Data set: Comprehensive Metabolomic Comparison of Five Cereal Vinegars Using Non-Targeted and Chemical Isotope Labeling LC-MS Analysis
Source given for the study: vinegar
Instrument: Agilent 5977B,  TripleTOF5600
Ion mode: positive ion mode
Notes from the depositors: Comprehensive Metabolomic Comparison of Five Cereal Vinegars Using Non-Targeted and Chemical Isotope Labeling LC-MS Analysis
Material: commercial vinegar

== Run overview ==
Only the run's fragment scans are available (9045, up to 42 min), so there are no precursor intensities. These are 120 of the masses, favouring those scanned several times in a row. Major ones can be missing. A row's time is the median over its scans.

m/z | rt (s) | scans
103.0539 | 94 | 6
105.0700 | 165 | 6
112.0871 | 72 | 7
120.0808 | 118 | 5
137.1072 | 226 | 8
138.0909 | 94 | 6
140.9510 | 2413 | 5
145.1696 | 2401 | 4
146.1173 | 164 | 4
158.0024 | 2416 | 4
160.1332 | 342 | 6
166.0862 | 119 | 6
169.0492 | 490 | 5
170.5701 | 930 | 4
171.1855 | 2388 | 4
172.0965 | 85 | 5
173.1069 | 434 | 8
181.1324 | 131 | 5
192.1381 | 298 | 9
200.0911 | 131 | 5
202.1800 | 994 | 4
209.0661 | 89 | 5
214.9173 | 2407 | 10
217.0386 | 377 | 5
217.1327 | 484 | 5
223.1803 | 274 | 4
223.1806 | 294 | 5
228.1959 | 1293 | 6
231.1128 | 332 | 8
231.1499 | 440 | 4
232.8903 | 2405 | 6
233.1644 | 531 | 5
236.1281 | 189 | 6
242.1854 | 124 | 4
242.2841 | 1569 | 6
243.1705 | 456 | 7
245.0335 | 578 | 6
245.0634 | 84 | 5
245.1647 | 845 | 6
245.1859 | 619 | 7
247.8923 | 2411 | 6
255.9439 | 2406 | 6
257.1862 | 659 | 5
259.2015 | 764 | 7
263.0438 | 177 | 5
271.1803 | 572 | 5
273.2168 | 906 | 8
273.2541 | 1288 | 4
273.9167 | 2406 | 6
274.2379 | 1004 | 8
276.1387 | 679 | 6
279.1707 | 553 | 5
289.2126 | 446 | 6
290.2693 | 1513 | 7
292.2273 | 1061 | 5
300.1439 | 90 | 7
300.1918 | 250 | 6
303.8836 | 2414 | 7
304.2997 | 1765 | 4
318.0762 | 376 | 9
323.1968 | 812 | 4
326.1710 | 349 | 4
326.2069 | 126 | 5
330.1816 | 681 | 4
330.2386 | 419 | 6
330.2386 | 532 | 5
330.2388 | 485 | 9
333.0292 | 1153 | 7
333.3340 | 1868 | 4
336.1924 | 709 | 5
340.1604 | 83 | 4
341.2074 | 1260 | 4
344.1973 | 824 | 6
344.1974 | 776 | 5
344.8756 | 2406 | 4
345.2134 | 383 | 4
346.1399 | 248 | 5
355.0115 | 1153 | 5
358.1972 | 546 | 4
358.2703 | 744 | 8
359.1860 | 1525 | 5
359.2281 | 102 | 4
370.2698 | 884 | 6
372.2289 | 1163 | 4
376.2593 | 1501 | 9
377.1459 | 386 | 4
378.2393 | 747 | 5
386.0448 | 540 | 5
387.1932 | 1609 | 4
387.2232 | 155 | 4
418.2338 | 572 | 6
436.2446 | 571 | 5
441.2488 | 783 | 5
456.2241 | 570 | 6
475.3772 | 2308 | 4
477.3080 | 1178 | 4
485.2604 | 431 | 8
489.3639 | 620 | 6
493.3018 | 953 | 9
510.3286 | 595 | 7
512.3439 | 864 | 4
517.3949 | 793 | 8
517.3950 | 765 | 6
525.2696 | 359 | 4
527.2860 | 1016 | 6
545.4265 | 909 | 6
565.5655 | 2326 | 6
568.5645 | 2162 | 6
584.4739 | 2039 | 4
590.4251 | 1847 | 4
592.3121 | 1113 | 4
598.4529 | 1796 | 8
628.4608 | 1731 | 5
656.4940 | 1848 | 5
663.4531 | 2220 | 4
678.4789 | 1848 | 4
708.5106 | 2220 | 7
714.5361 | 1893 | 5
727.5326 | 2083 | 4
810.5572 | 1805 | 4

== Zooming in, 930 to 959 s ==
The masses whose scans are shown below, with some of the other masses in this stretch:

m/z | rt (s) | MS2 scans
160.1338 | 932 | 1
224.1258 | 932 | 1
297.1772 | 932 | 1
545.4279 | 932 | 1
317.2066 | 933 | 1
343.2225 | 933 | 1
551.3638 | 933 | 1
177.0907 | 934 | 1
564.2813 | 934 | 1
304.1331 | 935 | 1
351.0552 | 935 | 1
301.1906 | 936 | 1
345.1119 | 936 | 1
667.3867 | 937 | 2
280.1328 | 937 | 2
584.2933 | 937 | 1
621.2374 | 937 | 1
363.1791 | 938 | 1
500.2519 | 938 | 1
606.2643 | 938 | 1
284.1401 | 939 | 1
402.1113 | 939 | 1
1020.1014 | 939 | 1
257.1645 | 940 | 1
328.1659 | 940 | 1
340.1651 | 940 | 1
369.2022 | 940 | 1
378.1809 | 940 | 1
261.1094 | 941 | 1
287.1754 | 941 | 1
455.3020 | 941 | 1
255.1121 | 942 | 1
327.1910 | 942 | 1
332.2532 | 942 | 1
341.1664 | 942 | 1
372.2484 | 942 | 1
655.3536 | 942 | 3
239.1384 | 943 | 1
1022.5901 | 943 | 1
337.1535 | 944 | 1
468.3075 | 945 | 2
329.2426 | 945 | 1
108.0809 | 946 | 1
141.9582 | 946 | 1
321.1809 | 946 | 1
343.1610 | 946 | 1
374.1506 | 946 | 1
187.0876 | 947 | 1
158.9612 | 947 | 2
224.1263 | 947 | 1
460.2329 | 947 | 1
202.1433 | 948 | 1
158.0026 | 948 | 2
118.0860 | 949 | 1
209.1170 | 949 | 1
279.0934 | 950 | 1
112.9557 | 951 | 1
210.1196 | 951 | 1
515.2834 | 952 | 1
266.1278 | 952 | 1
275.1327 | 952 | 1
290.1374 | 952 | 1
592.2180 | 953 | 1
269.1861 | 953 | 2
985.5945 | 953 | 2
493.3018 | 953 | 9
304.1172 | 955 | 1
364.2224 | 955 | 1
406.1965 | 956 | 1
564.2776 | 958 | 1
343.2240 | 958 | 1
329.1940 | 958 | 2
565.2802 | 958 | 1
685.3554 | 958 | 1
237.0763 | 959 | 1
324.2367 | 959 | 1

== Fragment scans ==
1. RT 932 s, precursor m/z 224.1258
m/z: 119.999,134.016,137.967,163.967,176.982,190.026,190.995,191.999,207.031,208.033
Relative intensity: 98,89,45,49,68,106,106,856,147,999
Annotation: Tentative composition C10H19NNaO3+. Another ion of the same compound would help confirm this. Some main peaks are unassigned, so the spectrum may be mixed.

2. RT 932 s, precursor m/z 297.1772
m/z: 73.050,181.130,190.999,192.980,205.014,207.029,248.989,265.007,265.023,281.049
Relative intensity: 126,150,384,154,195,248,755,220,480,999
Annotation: Reads as siloxane background ion. Estimated probability 0.95.

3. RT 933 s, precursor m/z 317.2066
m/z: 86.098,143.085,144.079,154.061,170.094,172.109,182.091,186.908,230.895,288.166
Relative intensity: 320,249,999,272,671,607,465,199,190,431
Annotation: Low-mass fragments fit 143.085 C11H11+, 86.098 C5H12N+. Commonly read as 86.098 (leucine or isoleucine immonium), though other structures fit. Candidate ion formulas, none certain: C15H29N2O5+ 0.15. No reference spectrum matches.

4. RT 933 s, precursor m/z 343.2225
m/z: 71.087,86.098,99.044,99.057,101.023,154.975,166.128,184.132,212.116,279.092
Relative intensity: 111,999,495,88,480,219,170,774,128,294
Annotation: Tentative composition C17H31N2O5+. Another ion of the same compound would help confirm this.

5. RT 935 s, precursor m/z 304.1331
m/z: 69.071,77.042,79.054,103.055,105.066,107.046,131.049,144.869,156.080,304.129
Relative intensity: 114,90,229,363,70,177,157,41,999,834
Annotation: Low-mass fragments fit 105.066 C3H9N2O2+, 103.055 C8H7+, 79.054 C6H7+, 69.071 C5H9+. No formula scored well. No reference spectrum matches.

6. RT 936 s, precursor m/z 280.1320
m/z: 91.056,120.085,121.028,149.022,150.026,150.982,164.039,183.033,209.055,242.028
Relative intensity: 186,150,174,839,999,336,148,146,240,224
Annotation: Candidate ion formulas, none certain: C10H22N3O4S+ 0.13. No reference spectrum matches.

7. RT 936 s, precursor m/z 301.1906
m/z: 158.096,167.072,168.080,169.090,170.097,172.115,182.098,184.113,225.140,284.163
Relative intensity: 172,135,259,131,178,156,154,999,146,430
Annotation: Ion C18H25N2O2+, likely [M+H]+ of C18H24N2O2; structure open. Estimated probability 0.95. Likely class: Indoles and derivatives.
Assigned peaks:
  284.163 C18H22NO2+
  225.140 C15H17N2+
  184.113 C13H14N+
  170.097 C12H12N+
  169.090 C12H11N+•
  168.080 C12H10N+
  158.096 C11H12N+

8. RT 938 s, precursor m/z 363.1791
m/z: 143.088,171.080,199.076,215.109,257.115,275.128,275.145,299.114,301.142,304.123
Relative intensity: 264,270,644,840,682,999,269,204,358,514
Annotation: Ion formula C20H27O6+; adduct and structure open.

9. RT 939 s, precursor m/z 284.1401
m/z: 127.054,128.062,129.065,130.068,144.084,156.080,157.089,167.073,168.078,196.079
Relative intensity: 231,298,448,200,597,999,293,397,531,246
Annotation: Ion C16H18N3O2+, likely [M+H]+ of C16H17N3O2; structure open. Estimated probability 0.79.
Assigned peaks:
  167.073 C12H9N+•
  157.089 C11H11N+•
  156.080 C11H10N+
  129.065 C5H9N2O2+
  128.062 C10H8+•
  127.054 C10H7+

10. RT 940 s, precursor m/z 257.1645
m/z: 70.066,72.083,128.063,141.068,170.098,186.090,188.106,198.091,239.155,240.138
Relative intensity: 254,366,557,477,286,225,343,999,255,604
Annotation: Ion C16H21N2O+, likely [M+H]+ of C16H20N2O; structure open.

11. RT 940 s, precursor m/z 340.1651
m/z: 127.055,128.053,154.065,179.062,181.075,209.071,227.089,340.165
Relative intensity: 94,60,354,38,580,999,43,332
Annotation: Ion C19H22N3O3+, likely [M+H]+ of C19H21N3O3; structure open. Estimated probability 0.98.
Assigned peaks:
  340.165 C19H22N3O3+ precursor
  209.071 C13H9N2O+
  181.075 C12H9N2+
  154.065 C11H8N+
  127.055 C10H7+

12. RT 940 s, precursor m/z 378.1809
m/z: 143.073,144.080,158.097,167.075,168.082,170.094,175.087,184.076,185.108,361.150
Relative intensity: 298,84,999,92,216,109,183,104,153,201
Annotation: Ion C22H24N3O3+, likely [M+H]+ of C22H23N3O3; structure open. Estimated probability 0.96. Likely class: Carboxylic acids and derivatives.
Candidates for C22H23N3O3 [M+H]+, with the chance of each:
  CC1NC(C(=O)NC(Cc2ccccc2)C(=O)O)Cc2c1[nH]c1ccccc21 (in silico), p=18%
  something else, p=82%
Assigned peaks:
  185.108 C12H13N2+
  184.076 C12H10NO+
  175.087 C10H11N2O+
  168.082 C12H10N+
  158.097 C11H12N+
  143.073 C10H9N+•

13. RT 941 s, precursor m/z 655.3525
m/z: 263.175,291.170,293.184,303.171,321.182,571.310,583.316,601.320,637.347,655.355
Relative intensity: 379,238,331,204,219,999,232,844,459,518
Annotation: Losses from the precursor: H2O to 637.347, 3 H2O to 601.320. No formula scored well. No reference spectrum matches.

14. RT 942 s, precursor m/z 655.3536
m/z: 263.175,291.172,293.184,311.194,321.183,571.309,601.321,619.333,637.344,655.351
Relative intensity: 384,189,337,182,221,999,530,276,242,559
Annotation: Losses from the precursor: H2O to 637.344, 2 H2O to 619.333, 3 H2O to 601.321. No formula scored well. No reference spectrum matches.

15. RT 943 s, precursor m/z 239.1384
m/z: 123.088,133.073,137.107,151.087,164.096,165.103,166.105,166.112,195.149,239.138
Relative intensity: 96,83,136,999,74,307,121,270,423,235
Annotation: Ion C12H19N2O3+, likely [M+H]+ of C12H18N2O3; structure open. Estimated probability 0.77.
Assigned peaks:
  239.138 C12H19N2O3+ precursor
  195.149 C11H19N2O+
  165.103 C9H13N2O+
  151.087 C8H11N2O+
  137.107 C8H13N2+

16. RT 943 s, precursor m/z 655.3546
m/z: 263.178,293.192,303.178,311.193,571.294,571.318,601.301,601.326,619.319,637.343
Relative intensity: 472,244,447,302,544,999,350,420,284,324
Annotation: Losses from the precursor: H2O to 637.343, 3 H2O to 601.326. No formula scored well. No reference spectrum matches.

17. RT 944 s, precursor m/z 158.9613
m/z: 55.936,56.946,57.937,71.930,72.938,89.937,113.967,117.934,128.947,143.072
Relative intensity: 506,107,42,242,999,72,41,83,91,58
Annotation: Reads as salt cluster ion. Estimated probability 0.80.

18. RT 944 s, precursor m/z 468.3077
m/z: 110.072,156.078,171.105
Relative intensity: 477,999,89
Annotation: Ion formula C24H42N3O6+; adduct and structure open. Estimated probability 1.00. Likely class: Carboxylic acids and derivatives.
Assigned peaks:
  156.078 C6H10N3O2+
  110.072 C5H8N3+

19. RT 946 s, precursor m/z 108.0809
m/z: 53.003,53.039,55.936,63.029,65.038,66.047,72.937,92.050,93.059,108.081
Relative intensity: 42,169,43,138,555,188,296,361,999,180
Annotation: Tentative composition C7H10N+. The call may need more than this one scan.

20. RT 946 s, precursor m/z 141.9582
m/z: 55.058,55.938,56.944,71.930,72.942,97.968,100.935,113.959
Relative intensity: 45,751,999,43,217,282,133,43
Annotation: Reads as inorganic or metal-containing ion. Estimated probability 0.80.

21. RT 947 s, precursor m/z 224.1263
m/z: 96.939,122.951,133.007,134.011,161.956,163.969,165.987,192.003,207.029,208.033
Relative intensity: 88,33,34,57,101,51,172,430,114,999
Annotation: Ion formula C10H19NNaO3+; adduct and structure open. Another ion of the same compound would help confirm this. Some main peaks are unassigned, so the spectrum may be mixed.

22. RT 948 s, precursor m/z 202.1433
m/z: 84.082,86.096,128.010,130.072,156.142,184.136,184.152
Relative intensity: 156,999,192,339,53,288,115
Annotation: Ion formula C10H20NO3+; adduct and structure open. Estimated probability 0.99.
Candidates for C10H19NO3 [M+H]+, with the chance of each:
  N-butyryl-isoleucine, CCCC(=O)NC(C(=O)O)C(C)CC, p=27%
  3-methyl-2-(2-methylpropanoylamino)pentanoic acid, CCC(C)C(NC(=O)C(C)C)C(=O)O, p=10%
  something else, p=63%
Assigned peaks:
  86.096 C5H12N+
  84.082 C5H10N+

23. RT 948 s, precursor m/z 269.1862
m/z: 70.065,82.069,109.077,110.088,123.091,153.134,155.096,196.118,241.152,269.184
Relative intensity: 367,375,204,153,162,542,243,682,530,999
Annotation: Low-mass fragments fit 123.091 C7H11N2+, 109.077 C6H9N2+, 70.065 C4H8N+. Commonly read as 70.065 (proline immonium), though other structures fit. No formula scored well. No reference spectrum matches.

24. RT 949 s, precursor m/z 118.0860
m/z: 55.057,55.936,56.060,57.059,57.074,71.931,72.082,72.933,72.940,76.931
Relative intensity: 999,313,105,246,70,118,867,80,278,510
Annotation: Ion formula C5H12NO2+; adduct and structure open. Some main peaks are unassigned, so the spectrum may be mixed.

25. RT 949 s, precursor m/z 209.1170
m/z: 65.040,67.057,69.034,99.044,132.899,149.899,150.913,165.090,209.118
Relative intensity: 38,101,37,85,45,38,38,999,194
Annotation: Ion formula C12H17O3+; adduct and structure open. Estimated probability 0.98.
Assigned peaks:
  209.118 C12H17O3+ precursor
  165.090 C10H13O2+
  99.044 C5H7O2+

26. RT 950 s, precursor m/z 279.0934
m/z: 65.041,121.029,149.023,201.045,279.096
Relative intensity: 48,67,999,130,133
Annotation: Ion formula C18H16OP+; adduct and structure open. Some main peaks are unassigned, so the spectrum may be mixed.

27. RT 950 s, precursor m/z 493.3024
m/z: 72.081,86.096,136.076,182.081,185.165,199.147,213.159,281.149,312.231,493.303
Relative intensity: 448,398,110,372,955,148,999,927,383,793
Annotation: Ion C25H41N4O6+, likely [M+H]+ of C25H40N4O6; structure open. Estimated probability 1.00. Likely class: Polypeptides.
Candidates for C25H40N4O6 [M+H]+, with the chance of each:
  CC(C)CC(N)C(=O)NC(C(=O)NC(C(=O)NC(Cc1ccc(O)cc1)C(=O)O)C(C)C)C(C)C (in silico), p=8%
  CCC(C)C(N)C(=O)NC(C(=O)NC(C(=O)NC(Cc1ccc(O)cc1)C(=O)O)C(C)C)C(C)C (in silico), p=4%
  something else, p=88%
Assigned peaks:
  493.303 C25H41N4O6+ precursor
  281.149 C14H21N2O4+
  213.159 C11H21N2O2+
  185.165 C10H21N2O+
  182.081 C9H12NO3+
  136.076 C8H10NO+
  86.096 C5H12N+
  72.081 C4H10N+

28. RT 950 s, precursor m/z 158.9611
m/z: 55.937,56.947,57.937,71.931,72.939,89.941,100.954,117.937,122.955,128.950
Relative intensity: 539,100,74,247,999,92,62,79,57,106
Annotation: Reads as inorganic or metal-containing ion. Estimated probability 0.80.

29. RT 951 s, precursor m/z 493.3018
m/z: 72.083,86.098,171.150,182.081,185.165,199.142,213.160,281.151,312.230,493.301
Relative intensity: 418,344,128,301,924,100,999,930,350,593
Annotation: Ion C25H41N4O6+, likely [M+H]+ of C25H40N4O6; structure open. Estimated probability 1.00. Likely class: Polypeptides.
Candidates for C25H40N4O6 [M+H]+, with the chance of each:
  CC(C)CC(N)C(=O)NC(C(=O)NC(C(=O)NC(Cc1ccc(O)cc1)C(=O)O)C(C)C)C(C)C (in silico), p=8%
  CCC(C)C(N)C(=O)NC(C(=O)NC(C(=O)NC(Cc1ccc(O)cc1)C(=O)O)C(C)C)C(C)C (in silico), p=4%
  something else, p=88%
Assigned peaks:
  493.301 C25H41N4O6+ precursor
  312.230 C16H30N3O3+
  281.151 C14H21N2O4+
  213.160 C11H21N2O2+
  185.165 C10H21N2O+
  182.081 C9H12NO3+
  171.150 C9H19N2O+

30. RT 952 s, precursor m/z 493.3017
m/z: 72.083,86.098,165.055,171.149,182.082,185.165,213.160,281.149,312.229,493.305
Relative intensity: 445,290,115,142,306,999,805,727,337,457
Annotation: Ion C25H41N4O6+, likely [M+H]+ of C25H40N4O6; structure open. Estimated probability 1.00. Likely class: Polypeptides.
Candidates for C25H40N4O6 [M+H]+, with the chance of each:
  CC(C)CC(N)C(=O)NC(C(=O)NC(C(=O)NC(Cc1ccc(O)cc1)C(=O)O)C(C)C)C(C)C (in silico), p=8%
  CCC(C)C(N)C(=O)NC(C(=O)NC(C(=O)NC(Cc1ccc(O)cc1)C(=O)O)C(C)C)C(C)C (in silico), p=4%
  something else, p=88%
Assigned peaks:
  493.305 C25H41N4O6+ precursor
  312.229 C16H30N3O3+
  281.149 C14H21N2O4+
  213.160 C11H21N2O2+
  185.165 C10H21N2O+
  182.082 C9H12NO3+
  171.149 C9H19N2O+
  165.055 C9H9O3+

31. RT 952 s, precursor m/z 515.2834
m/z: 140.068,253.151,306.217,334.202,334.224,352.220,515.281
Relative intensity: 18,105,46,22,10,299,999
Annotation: Comes out with scan 27, and the two masses fit one molecule, C25H40N4O6, as [M+H]+ there and [M+Na]+ here. So this ion is probably C25H40N4NaO6+.
Assigned peaks:
  515.281 C25H40N4NaO6+ precursor
  352.220 C16H31N3NaO4+
  334.202 C19H28NO4+
  253.151 C8H21N4O5+
  140.068 C5H11NNaO2+

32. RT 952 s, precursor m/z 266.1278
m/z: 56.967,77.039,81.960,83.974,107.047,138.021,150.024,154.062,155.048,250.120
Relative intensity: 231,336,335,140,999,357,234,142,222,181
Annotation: Low-mass fragments fit 77.039 C6H5+. No formula scored well. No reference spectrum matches.

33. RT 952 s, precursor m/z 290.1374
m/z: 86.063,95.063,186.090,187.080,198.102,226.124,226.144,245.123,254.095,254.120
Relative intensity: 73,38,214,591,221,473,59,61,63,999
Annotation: Tentative composition C16H20NO4+. Estimated probability 0.51.
Candidates for C16H19NO4 [M+H]+, with the chance of each:
  O=C1NCCc2ccc(C(O)C3CCCC3C(=O)O)cc21, p=11%
  something else, p=89%
Assigned peaks:
  254.120 C16H16NO2+
  226.124 C15H16NO+

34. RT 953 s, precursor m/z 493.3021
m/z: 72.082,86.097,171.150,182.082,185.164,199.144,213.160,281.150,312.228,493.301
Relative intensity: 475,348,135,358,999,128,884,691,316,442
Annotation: Ion C25H41N4O6+, likely [M+H]+ of C25H40N4O6; structure open. Estimated probability 1.00. Likely class: Polypeptides.
Candidates for C25H40N4O6 [M+H]+, with the chance of each:
  CC(C)CC(N)C(=O)NC(C(=O)NC(C(=O)NC(Cc1ccc(O)cc1)C(=O)O)C(C)C)C(C)C (in silico), p=8%
  CCC(C)C(N)C(=O)NC(C(=O)NC(C(=O)NC(Cc1ccc(O)cc1)C(=O)O)C(C)C)C(C)C (in silico), p=4%
  something else, p=88%
Assigned peaks:
  493.301 C25H41N4O6+ precursor
  312.228 C16H30N3O3+
  281.150 C14H21N2O4+
  213.160 C11H21N2O2+
  199.144 C10H19N2O2+
  185.164 C10H21N2O+
  182.082 C9H12NO3+
  171.150 C9H19N2O+
  86.097 C5H12N+

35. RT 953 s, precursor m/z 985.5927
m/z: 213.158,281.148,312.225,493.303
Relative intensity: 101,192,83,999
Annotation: Appears at about the same time as scan 27, and together they fit one molecule, C25H40N4O6, as [M+H]+ there and [2M+H]+ here. That would make the ion C50H81N8O12+.
Assigned peaks:
  312.225 C11H30N5O5+

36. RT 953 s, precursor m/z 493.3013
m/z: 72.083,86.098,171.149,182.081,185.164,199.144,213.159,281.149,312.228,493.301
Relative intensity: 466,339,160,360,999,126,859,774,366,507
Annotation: Ion C25H41N4O6+, likely [M+H]+ of C25H40N4O6; structure open. Estimated probability 1.00. Likely class: Polypeptides.
Candidates for C25H40N4O6 [M+H]+, with the chance of each:
  CC(C)CC(N)C(=O)NC(C(=O)NC(C(=O)NC(Cc1ccc(O)cc1)C(=O)O)C(C)C)C(C)C (in silico), p=8%
  CCC(C)C(N)C(=O)NC(C(=O)NC(C(=O)NC(Cc1ccc(O)cc1)C(=O)O)C(C)C)C(C)C (in silico), p=4%
  something else, p=88%
Assigned peaks:
  493.301 C25H41N4O6+ precursor
  312.228 C16H30N3O3+
  281.149 C14H21N2O4+
  213.159 C11H21N2O2+
  199.144 C10H19N2O2+
  185.164 C10H21N2O+
  182.081 C9H12NO3+
  171.149 C9H19N2O+
  86.098 C5H12N+

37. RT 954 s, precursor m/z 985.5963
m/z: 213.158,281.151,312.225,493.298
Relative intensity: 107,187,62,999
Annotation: Elutes with scan 27, and the two masses fit one molecule, C25H40N4O6, as [M+H]+ there and [2M+H]+ here. So this ion is probably C50H81N8O12+.
Assigned peaks:
  312.225 C11H30N5O5+

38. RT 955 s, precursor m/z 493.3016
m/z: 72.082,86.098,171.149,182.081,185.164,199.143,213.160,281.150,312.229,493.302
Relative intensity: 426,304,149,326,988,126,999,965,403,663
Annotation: Ion C25H41N4O6+, likely [M+H]+ of C25H40N4O6; structure open. Estimated probability 1.00. Likely class: Polypeptides.
Candidates for C25H40N4O6 [M+H]+, with the chance of each:
  CC(C)CC(N)C(=O)NC(C(=O)NC(C(=O)NC(Cc1ccc(O)cc1)C(=O)O)C(C)C)C(C)C (in silico), p=8%
  CCC(C)C(N)C(=O)NC(C(=O)NC(C(=O)NC(Cc1ccc(O)cc1)C(=O)O)C(C)C)C(C)C (in silico), p=4%
  something else, p=88%
Assigned peaks:
  493.302 C25H41N4O6+ precursor
  312.229 C16H30N3O3+
  281.150 C14H21N2O4+
  213.160 C11H21N2O2+
  185.164 C10H21N2O+
  182.081 C9H12NO3+
  171.149 C9H19N2O+
  86.098 C5H12N+

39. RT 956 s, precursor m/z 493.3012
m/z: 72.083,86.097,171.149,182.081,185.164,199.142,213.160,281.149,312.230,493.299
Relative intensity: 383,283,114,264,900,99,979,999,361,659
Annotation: Ion C25H41N4O6+, likely [M+H]+ of C25H40N4O6; structure open. Estimated probability 1.00. Likely class: Polypeptides.
Candidates for C25H40N4O6 [M+H]+, with the chance of each:
  CC(C)CC(N)C(=O)NC(C(=O)NC(C(=O)NC(Cc1ccc(O)cc1)C(=O)O)C(C)C)C(C)C (in silico), p=8%
  CCC(C)C(N)C(=O)NC(C(=O)NC(C(=O)NC(Cc1ccc(O)cc1)C(=O)O)C(C)C)C(C)C (in silico), p=4%
  something else, p=88%
Assigned peaks:
  493.299 C25H41N4O6+ precursor
  312.230 C16H30N3O3+
  281.149 C14H21N2O4+
  213.160 C11H21N2O2+
  185.164 C10H21N2O+
  182.081 C9H12NO3+
  171.149 C9H19N2O+
  86.097 C5H12N+

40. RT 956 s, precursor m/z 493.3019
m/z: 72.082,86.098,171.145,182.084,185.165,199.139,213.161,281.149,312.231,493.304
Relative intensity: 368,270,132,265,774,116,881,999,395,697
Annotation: Ion C25H41N4O6+, likely [M+H]+ of C25H40N4O6; structure open. Estimated probability 1.00. Likely class: Polypeptides.
Candidates for C25H40N4O6 [M+H]+, with the chance of each:
  CC(C)CC(N)C(=O)NC(C(=O)NC(C(=O)NC(Cc1ccc(O)cc1)C(=O)O)C(C)C)C(C)C (in silico), p=8%
  CCC(C)C(N)C(=O)NC(C(=O)NC(C(=O)NC(Cc1ccc(O)cc1)C(=O)O)C(C)C)C(C)C (in silico), p=4%
  something else, p=88%
Assigned peaks:
  493.304 C25H41N4O6+ precursor
  281.149 C14H21N2O4+
  213.161 C11H21N2O2+
  185.165 C10H21N2O+
  182.084 C12H10N2+•
  72.082 C4H10N+

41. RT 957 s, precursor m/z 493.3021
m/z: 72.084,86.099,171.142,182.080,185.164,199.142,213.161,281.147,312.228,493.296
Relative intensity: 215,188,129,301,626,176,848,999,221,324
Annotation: Ion C25H41N4O6+, likely [M+H]+ of C25H40N4O6; structure open. Estimated probability 0.99. Likely class: Polypeptides.
Candidates for C25H40N4O6 [M+H]+, with the chance of each:
  CC(C)CC(N)C(=O)NC(C(=O)NC(C(=O)NC(Cc1ccc(O)cc1)C(=O)O)C(C)C)C(C)C (in silico), p=8%
  CCC(C)C(N)C(=O)NC(C(=O)NC(C(=O)NC(Cc1ccc(O)cc1)C(=O)O)C(C)C)C(C)C (in silico), p=4%
  something else, p=88%
Assigned peaks:
  312.228 C16H30N3O3+
  281.147 C9H21N4O6+
  213.161 C11H21N2O2+

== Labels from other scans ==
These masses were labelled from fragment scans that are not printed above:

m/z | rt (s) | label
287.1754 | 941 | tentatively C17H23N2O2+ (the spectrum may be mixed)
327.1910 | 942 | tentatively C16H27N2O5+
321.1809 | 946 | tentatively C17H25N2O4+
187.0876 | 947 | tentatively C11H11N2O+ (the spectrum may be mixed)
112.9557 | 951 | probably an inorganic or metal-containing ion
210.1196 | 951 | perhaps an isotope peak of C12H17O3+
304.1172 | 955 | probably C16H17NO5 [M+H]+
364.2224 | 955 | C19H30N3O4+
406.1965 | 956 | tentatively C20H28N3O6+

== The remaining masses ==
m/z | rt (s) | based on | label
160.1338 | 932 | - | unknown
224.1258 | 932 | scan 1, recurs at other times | tentatively C10H19NNaO3+ (the spectrum may be mixed) (perhaps background, or a peak's tail)
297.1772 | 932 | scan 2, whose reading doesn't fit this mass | unknown
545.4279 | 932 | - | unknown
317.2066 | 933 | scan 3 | unknown
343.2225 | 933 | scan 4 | tentatively C17H31N2O5+
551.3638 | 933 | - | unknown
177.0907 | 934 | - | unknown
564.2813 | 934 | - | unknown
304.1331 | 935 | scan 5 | unknown
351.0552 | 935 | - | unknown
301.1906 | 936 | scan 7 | probably C18H24N2O2 [M+H]+
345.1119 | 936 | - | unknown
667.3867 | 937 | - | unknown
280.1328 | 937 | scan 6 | unknown
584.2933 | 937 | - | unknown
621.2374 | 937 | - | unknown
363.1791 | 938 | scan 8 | probably C20H27O6+
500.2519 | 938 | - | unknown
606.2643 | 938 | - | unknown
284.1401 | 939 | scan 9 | probably C16H17N3O2 [M+H]+
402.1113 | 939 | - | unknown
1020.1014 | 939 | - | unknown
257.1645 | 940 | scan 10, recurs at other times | probably C16H20N2O [M+H]+ (perhaps background, or a peak's tail)
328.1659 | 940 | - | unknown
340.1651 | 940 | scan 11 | probably C19H21N3O3 [M+H]+
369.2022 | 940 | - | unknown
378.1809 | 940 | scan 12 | probably C22H23N3O3 [M+H]+
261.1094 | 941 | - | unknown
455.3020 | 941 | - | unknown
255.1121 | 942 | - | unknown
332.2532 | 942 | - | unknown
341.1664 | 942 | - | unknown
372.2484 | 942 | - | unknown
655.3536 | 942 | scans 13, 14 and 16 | unknown
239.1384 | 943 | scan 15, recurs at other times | probably C12H18N2O3 [M+H]+ (perhaps background, or a peak's tail)
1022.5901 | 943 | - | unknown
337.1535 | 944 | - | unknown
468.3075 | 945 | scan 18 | C24H42N3O6+
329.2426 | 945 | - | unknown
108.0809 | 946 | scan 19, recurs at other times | tentatively C7H10N+ (perhaps background, or a peak's tail)
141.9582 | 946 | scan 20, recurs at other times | probably an inorganic or metal-containing ion (perhaps background, or a peak's tail)
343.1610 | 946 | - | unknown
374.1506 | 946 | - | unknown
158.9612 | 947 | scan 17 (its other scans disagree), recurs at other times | probably a salt cluster ion (perhaps background, or a peak's tail)
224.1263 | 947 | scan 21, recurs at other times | probably C10H19NNaO3+ (the spectrum may be mixed) (perhaps background, or a peak's tail)
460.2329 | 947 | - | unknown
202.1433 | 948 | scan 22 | C10H20NO3+
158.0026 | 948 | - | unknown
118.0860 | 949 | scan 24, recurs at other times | probably C5H12NO2+ (the spectrum may be mixed) (perhaps background, or a peak's tail)
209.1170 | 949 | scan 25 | C12H17O3+
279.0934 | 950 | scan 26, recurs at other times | probably C18H16OP+ (the spectrum may be mixed) (perhaps background, or a peak's tail)
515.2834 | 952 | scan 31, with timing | probably [M+Na]+ of the molecule that gives 493.3018 (C25H40N4O6)
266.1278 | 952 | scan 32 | unknown
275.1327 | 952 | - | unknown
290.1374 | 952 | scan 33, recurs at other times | tentatively C16H20NO4+ (perhaps background, or a peak's tail)
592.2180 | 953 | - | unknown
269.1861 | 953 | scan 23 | unknown
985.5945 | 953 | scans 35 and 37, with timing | probably [2M+H]+ of the molecule that gives 493.3018 (C25H40N4O6)
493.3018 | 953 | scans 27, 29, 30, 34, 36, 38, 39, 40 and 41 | probably C25H40N4O6 [M+H]+
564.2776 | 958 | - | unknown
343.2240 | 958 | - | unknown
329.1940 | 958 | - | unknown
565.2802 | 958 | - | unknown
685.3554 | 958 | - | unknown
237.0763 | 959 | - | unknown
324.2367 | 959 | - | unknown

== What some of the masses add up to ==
- At 953 s, 3 masses probably come from one molecule, C25H40N4O6: 493.3018 [M+H]+, 515.2834 [M+Na]+ and 985.5945 [2M+H]+.